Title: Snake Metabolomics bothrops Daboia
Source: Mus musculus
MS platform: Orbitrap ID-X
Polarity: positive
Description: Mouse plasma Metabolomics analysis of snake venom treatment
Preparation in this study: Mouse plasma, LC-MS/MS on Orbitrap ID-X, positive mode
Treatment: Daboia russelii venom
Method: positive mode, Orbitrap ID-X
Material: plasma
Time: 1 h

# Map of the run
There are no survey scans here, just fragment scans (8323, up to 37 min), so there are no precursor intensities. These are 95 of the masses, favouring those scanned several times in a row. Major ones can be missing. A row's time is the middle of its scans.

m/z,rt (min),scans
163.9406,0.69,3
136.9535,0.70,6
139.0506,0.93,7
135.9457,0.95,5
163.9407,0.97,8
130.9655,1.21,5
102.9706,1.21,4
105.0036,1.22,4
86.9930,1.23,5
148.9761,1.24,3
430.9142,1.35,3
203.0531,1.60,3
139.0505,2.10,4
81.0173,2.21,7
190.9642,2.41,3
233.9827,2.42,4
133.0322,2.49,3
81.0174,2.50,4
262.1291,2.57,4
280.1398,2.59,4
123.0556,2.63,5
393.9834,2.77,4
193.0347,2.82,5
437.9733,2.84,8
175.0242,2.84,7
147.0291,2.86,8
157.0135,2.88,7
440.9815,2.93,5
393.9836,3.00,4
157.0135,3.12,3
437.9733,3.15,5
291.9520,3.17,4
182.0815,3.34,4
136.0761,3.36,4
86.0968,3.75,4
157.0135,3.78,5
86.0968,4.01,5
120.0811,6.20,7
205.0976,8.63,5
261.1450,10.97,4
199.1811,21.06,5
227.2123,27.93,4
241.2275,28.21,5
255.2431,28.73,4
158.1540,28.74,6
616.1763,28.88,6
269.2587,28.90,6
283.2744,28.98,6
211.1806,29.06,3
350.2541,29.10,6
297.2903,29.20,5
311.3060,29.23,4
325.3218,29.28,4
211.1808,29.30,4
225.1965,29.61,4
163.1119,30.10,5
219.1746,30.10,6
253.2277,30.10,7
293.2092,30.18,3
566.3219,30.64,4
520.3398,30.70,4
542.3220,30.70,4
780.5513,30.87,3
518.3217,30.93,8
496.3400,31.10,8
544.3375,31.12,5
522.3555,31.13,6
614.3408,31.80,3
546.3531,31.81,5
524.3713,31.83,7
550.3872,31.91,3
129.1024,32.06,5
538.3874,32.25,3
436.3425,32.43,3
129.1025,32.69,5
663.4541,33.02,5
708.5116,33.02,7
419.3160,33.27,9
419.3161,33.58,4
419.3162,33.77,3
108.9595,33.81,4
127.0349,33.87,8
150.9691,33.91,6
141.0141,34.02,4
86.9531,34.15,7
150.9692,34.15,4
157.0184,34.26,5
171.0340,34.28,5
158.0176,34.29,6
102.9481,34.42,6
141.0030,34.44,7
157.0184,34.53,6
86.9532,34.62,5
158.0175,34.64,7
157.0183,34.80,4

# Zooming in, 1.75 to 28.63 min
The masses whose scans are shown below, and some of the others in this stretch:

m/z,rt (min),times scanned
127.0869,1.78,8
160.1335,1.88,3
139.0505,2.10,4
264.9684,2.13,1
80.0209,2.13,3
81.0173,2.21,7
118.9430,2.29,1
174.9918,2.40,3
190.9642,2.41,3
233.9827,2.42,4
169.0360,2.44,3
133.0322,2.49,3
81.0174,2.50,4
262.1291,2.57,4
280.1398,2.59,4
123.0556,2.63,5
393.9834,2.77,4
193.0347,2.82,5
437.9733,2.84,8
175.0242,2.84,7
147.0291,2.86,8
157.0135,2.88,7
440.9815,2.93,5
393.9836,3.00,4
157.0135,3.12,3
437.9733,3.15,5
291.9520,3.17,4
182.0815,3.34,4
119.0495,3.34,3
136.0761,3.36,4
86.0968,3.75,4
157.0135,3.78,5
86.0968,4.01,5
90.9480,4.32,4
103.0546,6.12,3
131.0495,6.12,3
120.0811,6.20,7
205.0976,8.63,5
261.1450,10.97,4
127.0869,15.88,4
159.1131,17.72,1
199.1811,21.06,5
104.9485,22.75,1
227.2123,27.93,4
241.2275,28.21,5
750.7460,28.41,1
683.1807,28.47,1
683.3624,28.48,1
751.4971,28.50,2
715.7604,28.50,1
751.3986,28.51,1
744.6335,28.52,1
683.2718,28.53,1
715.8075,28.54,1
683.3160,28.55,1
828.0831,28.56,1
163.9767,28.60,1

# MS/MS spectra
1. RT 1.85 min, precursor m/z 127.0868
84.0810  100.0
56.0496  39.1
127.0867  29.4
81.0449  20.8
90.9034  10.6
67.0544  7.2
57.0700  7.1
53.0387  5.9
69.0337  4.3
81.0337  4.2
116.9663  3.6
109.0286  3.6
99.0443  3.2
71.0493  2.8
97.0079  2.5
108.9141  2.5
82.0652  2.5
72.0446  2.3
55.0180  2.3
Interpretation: Likely formula C6H10N2O ([M+H]+, ion C6H11N2O+).
Annotated peaks: 53.0387 C4H5+ (C2H6N2O lost); 56.0496 C3H6N+ (C3H5NO lost); 57.0700 C4H9+ (C2H2N2O lost); 67.0544 C5H7+ (CH4N2O lost); 69.0337 C4H5O+ (C2H6N2 lost); 81.0337 C5H5O+ (CH6N2 lost); 81.0449 C4H5N2+ (C2H6O lost); 84.0810 C5H10N+ (HNCO lost); 127.0867 C6H11N2O+ precursor
Chance of each structure for C6H10N2O [M+H]+: C=CC1NC(=O)NC1C (in silico), p=0.14; 4-ethyl-5,6-dihydro-1H-pyrimidin-2-one, CCC1=NC(=O)NCC1, p=0.10; 5-ethyl-3,4-dihydro-1H-pyrimidin-2-one, CCC1=CNC(=O)NC1, p=0.06; 5-ethyl-4-methyl-1,3-oxazol-2-amine, CCc1oc(N)nc1C, p=0.04; 4-ethyl-5-methyl-1,3-oxazol-2-amine, CCc1nc(N)oc1C, p=0.04; not listed, p=0.62

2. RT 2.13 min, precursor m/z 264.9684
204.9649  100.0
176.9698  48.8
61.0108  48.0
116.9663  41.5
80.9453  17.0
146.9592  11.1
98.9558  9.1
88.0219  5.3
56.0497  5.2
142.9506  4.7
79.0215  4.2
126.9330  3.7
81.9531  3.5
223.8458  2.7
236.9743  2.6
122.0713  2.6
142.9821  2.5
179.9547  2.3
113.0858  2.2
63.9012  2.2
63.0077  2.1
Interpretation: Reads as inorganic or metal-containing ion.

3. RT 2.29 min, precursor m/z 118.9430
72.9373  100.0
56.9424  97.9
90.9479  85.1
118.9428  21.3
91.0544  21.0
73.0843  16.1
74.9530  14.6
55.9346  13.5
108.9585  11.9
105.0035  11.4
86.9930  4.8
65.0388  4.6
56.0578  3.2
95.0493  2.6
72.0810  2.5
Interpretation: Reads as inorganic or metal-containing ion.

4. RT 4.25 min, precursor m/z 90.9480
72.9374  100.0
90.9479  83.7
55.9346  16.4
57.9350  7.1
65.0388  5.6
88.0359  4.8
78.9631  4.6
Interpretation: Losses from the precursor: H2O to 72.9374.

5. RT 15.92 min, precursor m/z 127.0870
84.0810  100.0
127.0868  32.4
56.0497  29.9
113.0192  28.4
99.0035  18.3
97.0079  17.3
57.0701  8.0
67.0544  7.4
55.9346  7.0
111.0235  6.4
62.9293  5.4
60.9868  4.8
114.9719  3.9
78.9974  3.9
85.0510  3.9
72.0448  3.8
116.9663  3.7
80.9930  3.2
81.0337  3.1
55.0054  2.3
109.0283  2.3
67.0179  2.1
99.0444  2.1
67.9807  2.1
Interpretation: Likely formula C6H10N2O ([M+H]+, ion C6H11N2O+).
Annotated peaks: 56.0497 C3H6N+ (C3H5NO lost); 57.0701 C4H9+ (C2H2N2O lost); 67.0544 C5H7+ (CH4N2O lost); 84.0810 C5H10N+ (HNCO lost); 127.0868 C6H11N2O+ precursor
Chance of each structure for C6H10N2O [M+H]+: C=CC1NC(=O)NC1C (in silico), p=0.14; 4-ethyl-5,6-dihydro-1H-pyrimidin-2-one, CCC1=NC(=O)NCC1, p=0.11; 5-ethyl-3,4-dihydro-1H-pyrimidin-2-one, CCC1=CNC(=O)NC1, p=0.06; 5,6-dimethyl-3,4-dihydro-1H-pyrimidin-2-one, CC1=C(C)NC(=O)NC1, p=0.04; 3,3a,4,5,6,6a-hexahydro-1H-cyclopenta[d]imidazol-2-one, O=C1NC2CCCC2N1, p=0.03; not listed, p=0.62

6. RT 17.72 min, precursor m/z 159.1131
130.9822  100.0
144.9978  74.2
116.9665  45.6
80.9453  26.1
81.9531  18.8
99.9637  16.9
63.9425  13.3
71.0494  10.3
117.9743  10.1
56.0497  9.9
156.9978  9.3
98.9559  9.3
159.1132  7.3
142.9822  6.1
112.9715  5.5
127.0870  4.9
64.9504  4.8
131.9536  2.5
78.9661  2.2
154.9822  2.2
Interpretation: Best ion formula, uncertain: C7H15N2O2+. The call may need more than this one scan. Much of the strong signal is not assigned to this ion.

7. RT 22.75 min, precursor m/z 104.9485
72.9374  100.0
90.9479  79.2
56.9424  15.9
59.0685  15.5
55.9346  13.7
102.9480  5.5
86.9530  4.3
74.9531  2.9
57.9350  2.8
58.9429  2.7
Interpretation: Reads as inorganic or metal-containing ion.

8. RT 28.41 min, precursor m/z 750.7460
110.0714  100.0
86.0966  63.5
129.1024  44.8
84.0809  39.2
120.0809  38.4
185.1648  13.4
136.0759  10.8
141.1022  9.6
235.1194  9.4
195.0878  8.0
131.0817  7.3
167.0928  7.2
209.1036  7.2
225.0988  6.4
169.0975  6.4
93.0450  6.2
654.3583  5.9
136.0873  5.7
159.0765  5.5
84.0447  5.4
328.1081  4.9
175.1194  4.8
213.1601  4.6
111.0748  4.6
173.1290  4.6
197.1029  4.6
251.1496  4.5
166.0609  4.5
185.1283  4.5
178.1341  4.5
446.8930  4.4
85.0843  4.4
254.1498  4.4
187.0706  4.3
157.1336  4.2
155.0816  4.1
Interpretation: Formula candidates: C47H96N3O3+ 0.20.

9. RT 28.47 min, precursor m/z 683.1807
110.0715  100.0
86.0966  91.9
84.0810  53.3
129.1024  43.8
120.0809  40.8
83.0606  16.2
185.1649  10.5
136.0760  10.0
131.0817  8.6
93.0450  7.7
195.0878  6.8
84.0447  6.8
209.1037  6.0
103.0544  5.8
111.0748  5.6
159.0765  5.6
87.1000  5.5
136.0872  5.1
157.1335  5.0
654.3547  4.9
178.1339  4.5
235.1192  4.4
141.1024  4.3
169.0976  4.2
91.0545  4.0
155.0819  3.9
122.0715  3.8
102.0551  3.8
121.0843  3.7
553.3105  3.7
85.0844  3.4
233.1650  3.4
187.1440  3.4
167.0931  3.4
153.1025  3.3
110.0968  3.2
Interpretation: Unknown.

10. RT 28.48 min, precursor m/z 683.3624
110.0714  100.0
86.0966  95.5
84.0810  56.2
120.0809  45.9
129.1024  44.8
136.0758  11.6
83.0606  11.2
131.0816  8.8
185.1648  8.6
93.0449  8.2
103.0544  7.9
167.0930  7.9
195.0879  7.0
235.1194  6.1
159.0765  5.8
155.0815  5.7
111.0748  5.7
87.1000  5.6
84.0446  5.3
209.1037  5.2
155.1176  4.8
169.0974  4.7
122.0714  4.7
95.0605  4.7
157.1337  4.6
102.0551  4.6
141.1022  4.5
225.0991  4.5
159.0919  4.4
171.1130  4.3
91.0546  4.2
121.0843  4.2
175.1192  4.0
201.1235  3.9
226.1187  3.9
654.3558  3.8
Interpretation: Best ion formula, uncertain: C31H51N6O11+. The call may need more than this one scan.
Annotated peaks: 83.0606 C4H7N2+; 84.0446 C4H6NO+; 84.0810 C5H10N+; 86.0966 C5H12N+; 91.0546 C7H7+; 93.0449 C5H5N2+; 95.0605 C5H7N2+; 102.0551 C4H8NO2+; 103.0544 C8H7+; 110.0714 C5H8N3+; 120.0809 C8H10N+; 122.0714 C6H8N3+; 129.1024 C6H13N2O+; 131.0816 C5H11N2O2+; 136.0758 C8H10NO+; 141.1022 C7H13N2O+; 155.0815 C7H11N2O2+; 155.1176 C8H15N2O+; 157.1337 C8H17N2O+; 159.0765 C6H11N2O3+; 159.0919 C10H11N2+; 167.0930 C7H11N4O+; 169.0974 C8H13N2O2+; 171.1130 C8H15N2O2+; 185.1648 C10H21N2O+; 195.0879 C8H11N4O2+; 209.1037 C9H13N4O2+; 225.0991 C9H13N4O3+

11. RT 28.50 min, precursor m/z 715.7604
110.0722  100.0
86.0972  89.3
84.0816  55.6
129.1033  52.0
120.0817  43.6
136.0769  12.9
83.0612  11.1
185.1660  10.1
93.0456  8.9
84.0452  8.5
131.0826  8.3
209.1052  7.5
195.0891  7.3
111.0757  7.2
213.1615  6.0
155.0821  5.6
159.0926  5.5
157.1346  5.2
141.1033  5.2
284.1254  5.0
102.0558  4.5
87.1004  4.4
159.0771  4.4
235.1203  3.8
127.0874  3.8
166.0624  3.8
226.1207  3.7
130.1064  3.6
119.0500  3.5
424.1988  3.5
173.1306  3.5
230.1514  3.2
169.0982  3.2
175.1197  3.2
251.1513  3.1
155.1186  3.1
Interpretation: No annotation.

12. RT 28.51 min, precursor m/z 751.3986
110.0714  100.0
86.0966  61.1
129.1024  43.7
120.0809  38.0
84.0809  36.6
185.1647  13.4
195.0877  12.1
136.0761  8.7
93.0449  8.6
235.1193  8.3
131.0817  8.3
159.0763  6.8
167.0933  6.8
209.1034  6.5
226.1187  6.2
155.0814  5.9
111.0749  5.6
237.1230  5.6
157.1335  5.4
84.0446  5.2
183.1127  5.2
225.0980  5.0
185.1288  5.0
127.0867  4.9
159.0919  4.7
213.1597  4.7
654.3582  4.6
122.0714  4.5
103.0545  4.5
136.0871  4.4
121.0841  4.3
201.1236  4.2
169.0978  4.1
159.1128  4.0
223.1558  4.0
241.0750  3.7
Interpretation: Not annotated.

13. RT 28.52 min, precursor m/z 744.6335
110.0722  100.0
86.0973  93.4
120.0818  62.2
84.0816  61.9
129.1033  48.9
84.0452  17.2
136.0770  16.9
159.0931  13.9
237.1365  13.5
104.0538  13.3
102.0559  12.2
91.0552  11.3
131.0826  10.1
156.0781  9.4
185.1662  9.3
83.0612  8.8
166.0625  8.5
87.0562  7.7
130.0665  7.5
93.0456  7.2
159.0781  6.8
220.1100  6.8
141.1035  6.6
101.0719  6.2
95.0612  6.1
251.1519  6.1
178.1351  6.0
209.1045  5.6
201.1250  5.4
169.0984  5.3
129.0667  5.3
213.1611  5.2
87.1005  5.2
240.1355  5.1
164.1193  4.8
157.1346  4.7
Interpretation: Unknown.

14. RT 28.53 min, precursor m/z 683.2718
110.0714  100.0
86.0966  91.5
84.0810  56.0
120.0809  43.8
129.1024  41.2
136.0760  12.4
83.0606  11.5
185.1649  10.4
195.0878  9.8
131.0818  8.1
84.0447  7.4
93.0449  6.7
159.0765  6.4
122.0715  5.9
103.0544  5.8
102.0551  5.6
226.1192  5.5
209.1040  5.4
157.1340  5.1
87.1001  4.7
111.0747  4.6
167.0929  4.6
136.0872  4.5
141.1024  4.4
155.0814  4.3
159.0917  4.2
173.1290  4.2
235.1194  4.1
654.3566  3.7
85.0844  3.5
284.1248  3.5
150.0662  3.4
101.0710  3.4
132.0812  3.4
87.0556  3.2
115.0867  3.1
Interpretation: Unassigned.

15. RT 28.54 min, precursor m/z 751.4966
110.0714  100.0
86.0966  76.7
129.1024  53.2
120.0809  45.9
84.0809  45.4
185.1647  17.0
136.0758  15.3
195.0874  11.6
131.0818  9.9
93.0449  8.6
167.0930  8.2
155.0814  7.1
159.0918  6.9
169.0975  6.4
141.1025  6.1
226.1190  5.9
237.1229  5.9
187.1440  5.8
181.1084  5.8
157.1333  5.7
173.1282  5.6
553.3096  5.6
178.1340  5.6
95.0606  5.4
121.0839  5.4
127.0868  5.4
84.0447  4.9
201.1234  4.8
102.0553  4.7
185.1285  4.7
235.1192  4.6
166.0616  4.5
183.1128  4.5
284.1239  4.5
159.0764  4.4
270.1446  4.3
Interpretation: No annotation.

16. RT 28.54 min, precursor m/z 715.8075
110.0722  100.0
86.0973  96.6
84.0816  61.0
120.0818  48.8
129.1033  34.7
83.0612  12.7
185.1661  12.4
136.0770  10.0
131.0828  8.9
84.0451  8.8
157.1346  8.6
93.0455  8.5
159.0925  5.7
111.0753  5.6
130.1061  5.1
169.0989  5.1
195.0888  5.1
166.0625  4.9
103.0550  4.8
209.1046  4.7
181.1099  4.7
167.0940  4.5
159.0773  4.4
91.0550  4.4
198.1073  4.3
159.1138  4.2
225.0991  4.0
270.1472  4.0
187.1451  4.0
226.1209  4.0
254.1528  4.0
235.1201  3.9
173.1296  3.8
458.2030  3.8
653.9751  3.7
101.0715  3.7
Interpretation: Not annotated.

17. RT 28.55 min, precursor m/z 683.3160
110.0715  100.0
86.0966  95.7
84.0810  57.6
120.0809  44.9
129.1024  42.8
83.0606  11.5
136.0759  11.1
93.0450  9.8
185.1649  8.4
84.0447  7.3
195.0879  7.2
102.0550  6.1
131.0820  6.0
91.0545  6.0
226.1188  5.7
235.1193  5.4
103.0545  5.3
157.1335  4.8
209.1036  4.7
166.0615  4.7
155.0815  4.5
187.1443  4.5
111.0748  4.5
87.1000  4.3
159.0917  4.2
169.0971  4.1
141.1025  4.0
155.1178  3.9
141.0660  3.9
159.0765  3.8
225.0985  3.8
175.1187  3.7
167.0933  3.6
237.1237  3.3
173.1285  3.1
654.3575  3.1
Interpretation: Not annotated.

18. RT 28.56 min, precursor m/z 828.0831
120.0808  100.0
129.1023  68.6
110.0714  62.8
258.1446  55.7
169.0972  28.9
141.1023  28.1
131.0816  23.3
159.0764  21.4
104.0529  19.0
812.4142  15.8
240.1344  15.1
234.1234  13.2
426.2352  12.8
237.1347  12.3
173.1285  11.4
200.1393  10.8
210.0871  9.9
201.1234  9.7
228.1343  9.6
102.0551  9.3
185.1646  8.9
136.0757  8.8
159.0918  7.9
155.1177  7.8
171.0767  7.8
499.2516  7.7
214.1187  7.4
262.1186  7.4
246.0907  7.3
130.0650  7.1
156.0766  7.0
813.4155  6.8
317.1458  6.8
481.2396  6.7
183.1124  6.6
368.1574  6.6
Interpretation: No annotation.

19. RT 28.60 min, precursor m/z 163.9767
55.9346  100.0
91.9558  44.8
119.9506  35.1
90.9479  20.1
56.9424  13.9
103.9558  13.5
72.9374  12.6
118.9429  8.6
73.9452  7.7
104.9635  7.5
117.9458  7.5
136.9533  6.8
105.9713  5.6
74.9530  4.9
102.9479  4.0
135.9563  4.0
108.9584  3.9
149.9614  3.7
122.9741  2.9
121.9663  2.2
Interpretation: Reads as inorganic or metal-containing ion.

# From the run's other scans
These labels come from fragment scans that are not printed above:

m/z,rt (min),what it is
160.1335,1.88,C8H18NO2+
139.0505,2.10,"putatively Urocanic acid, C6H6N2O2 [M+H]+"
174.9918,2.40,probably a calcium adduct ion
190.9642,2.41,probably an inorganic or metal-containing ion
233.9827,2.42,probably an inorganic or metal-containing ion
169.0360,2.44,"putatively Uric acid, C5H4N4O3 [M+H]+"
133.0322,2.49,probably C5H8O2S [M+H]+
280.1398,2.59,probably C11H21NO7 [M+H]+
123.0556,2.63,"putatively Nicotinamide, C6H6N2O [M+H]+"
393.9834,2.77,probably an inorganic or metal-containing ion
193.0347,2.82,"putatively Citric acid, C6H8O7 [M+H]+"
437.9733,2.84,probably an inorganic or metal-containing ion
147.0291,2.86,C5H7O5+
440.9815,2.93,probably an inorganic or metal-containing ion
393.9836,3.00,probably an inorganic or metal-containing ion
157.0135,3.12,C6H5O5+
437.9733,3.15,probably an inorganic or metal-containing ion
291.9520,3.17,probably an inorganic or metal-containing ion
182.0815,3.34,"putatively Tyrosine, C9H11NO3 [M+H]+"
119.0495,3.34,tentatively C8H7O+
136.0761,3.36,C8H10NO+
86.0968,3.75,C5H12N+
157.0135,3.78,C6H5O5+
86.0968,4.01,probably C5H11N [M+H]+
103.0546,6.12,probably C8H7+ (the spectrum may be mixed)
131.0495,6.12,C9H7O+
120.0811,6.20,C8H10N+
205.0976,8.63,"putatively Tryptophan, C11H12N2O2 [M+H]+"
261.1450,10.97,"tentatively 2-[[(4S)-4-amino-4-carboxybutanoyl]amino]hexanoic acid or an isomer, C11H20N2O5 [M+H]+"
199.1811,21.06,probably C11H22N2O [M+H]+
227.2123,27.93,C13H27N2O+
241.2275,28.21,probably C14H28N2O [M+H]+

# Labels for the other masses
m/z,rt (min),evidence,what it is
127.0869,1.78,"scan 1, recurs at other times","probably C6H10N2O [M+H]+ (perhaps background, or a peak's tail)"
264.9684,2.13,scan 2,probably an inorganic or metal-containing ion
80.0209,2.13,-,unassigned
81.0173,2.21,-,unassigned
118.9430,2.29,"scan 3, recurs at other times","probably an inorganic or metal-containing ion (perhaps background, or a peak's tail)"
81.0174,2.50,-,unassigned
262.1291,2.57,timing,probably [M+H-H2O]+ of the molecule that gives 280.1398 (C11H21NO7)
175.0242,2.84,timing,probably [M+H-H2O]+ of the molecule that gives 193.0347 (putatively Citric acid)
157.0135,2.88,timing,probably [M+H-2H2O]+ of the molecule that gives 193.0347 (putatively Citric acid)
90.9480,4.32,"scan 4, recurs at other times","unassigned (perhaps background, or a peak's tail)"
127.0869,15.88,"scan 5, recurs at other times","probably C6H10N2O [M+H]+ (perhaps background, or a peak's tail)"
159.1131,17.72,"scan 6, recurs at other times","tentatively C7H15N2O2+ (the spectrum may be mixed) (perhaps background, or a peak's tail)"
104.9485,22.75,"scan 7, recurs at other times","probably an inorganic or metal-containing ion (perhaps background, or a peak's tail)"
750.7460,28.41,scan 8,unassigned
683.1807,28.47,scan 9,unassigned
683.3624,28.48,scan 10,tentatively C31H51N6O11+
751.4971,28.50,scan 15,unassigned
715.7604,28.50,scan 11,unassigned
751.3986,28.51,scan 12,unassigned
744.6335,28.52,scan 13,unassigned
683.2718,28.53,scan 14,unassigned
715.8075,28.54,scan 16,unassigned
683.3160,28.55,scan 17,unassigned
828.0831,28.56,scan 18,unassigned
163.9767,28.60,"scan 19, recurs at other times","probably an inorganic or metal-containing ion (perhaps background, or a peak's tail)"

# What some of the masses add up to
- At 2.59 min, 2 masses probably come from one molecule, C11H21NO7: 280.1398 [M+H]+ and 262.1291 [M+H-H2O]+.
- At 2.82 min, 3 masses probably come from one molecule, putatively Citric acid (C6H8O7): 193.0347 [M+H]+, 175.0242 [M+H-H2O]+ and 157.0135 [M+H-2H2O]+.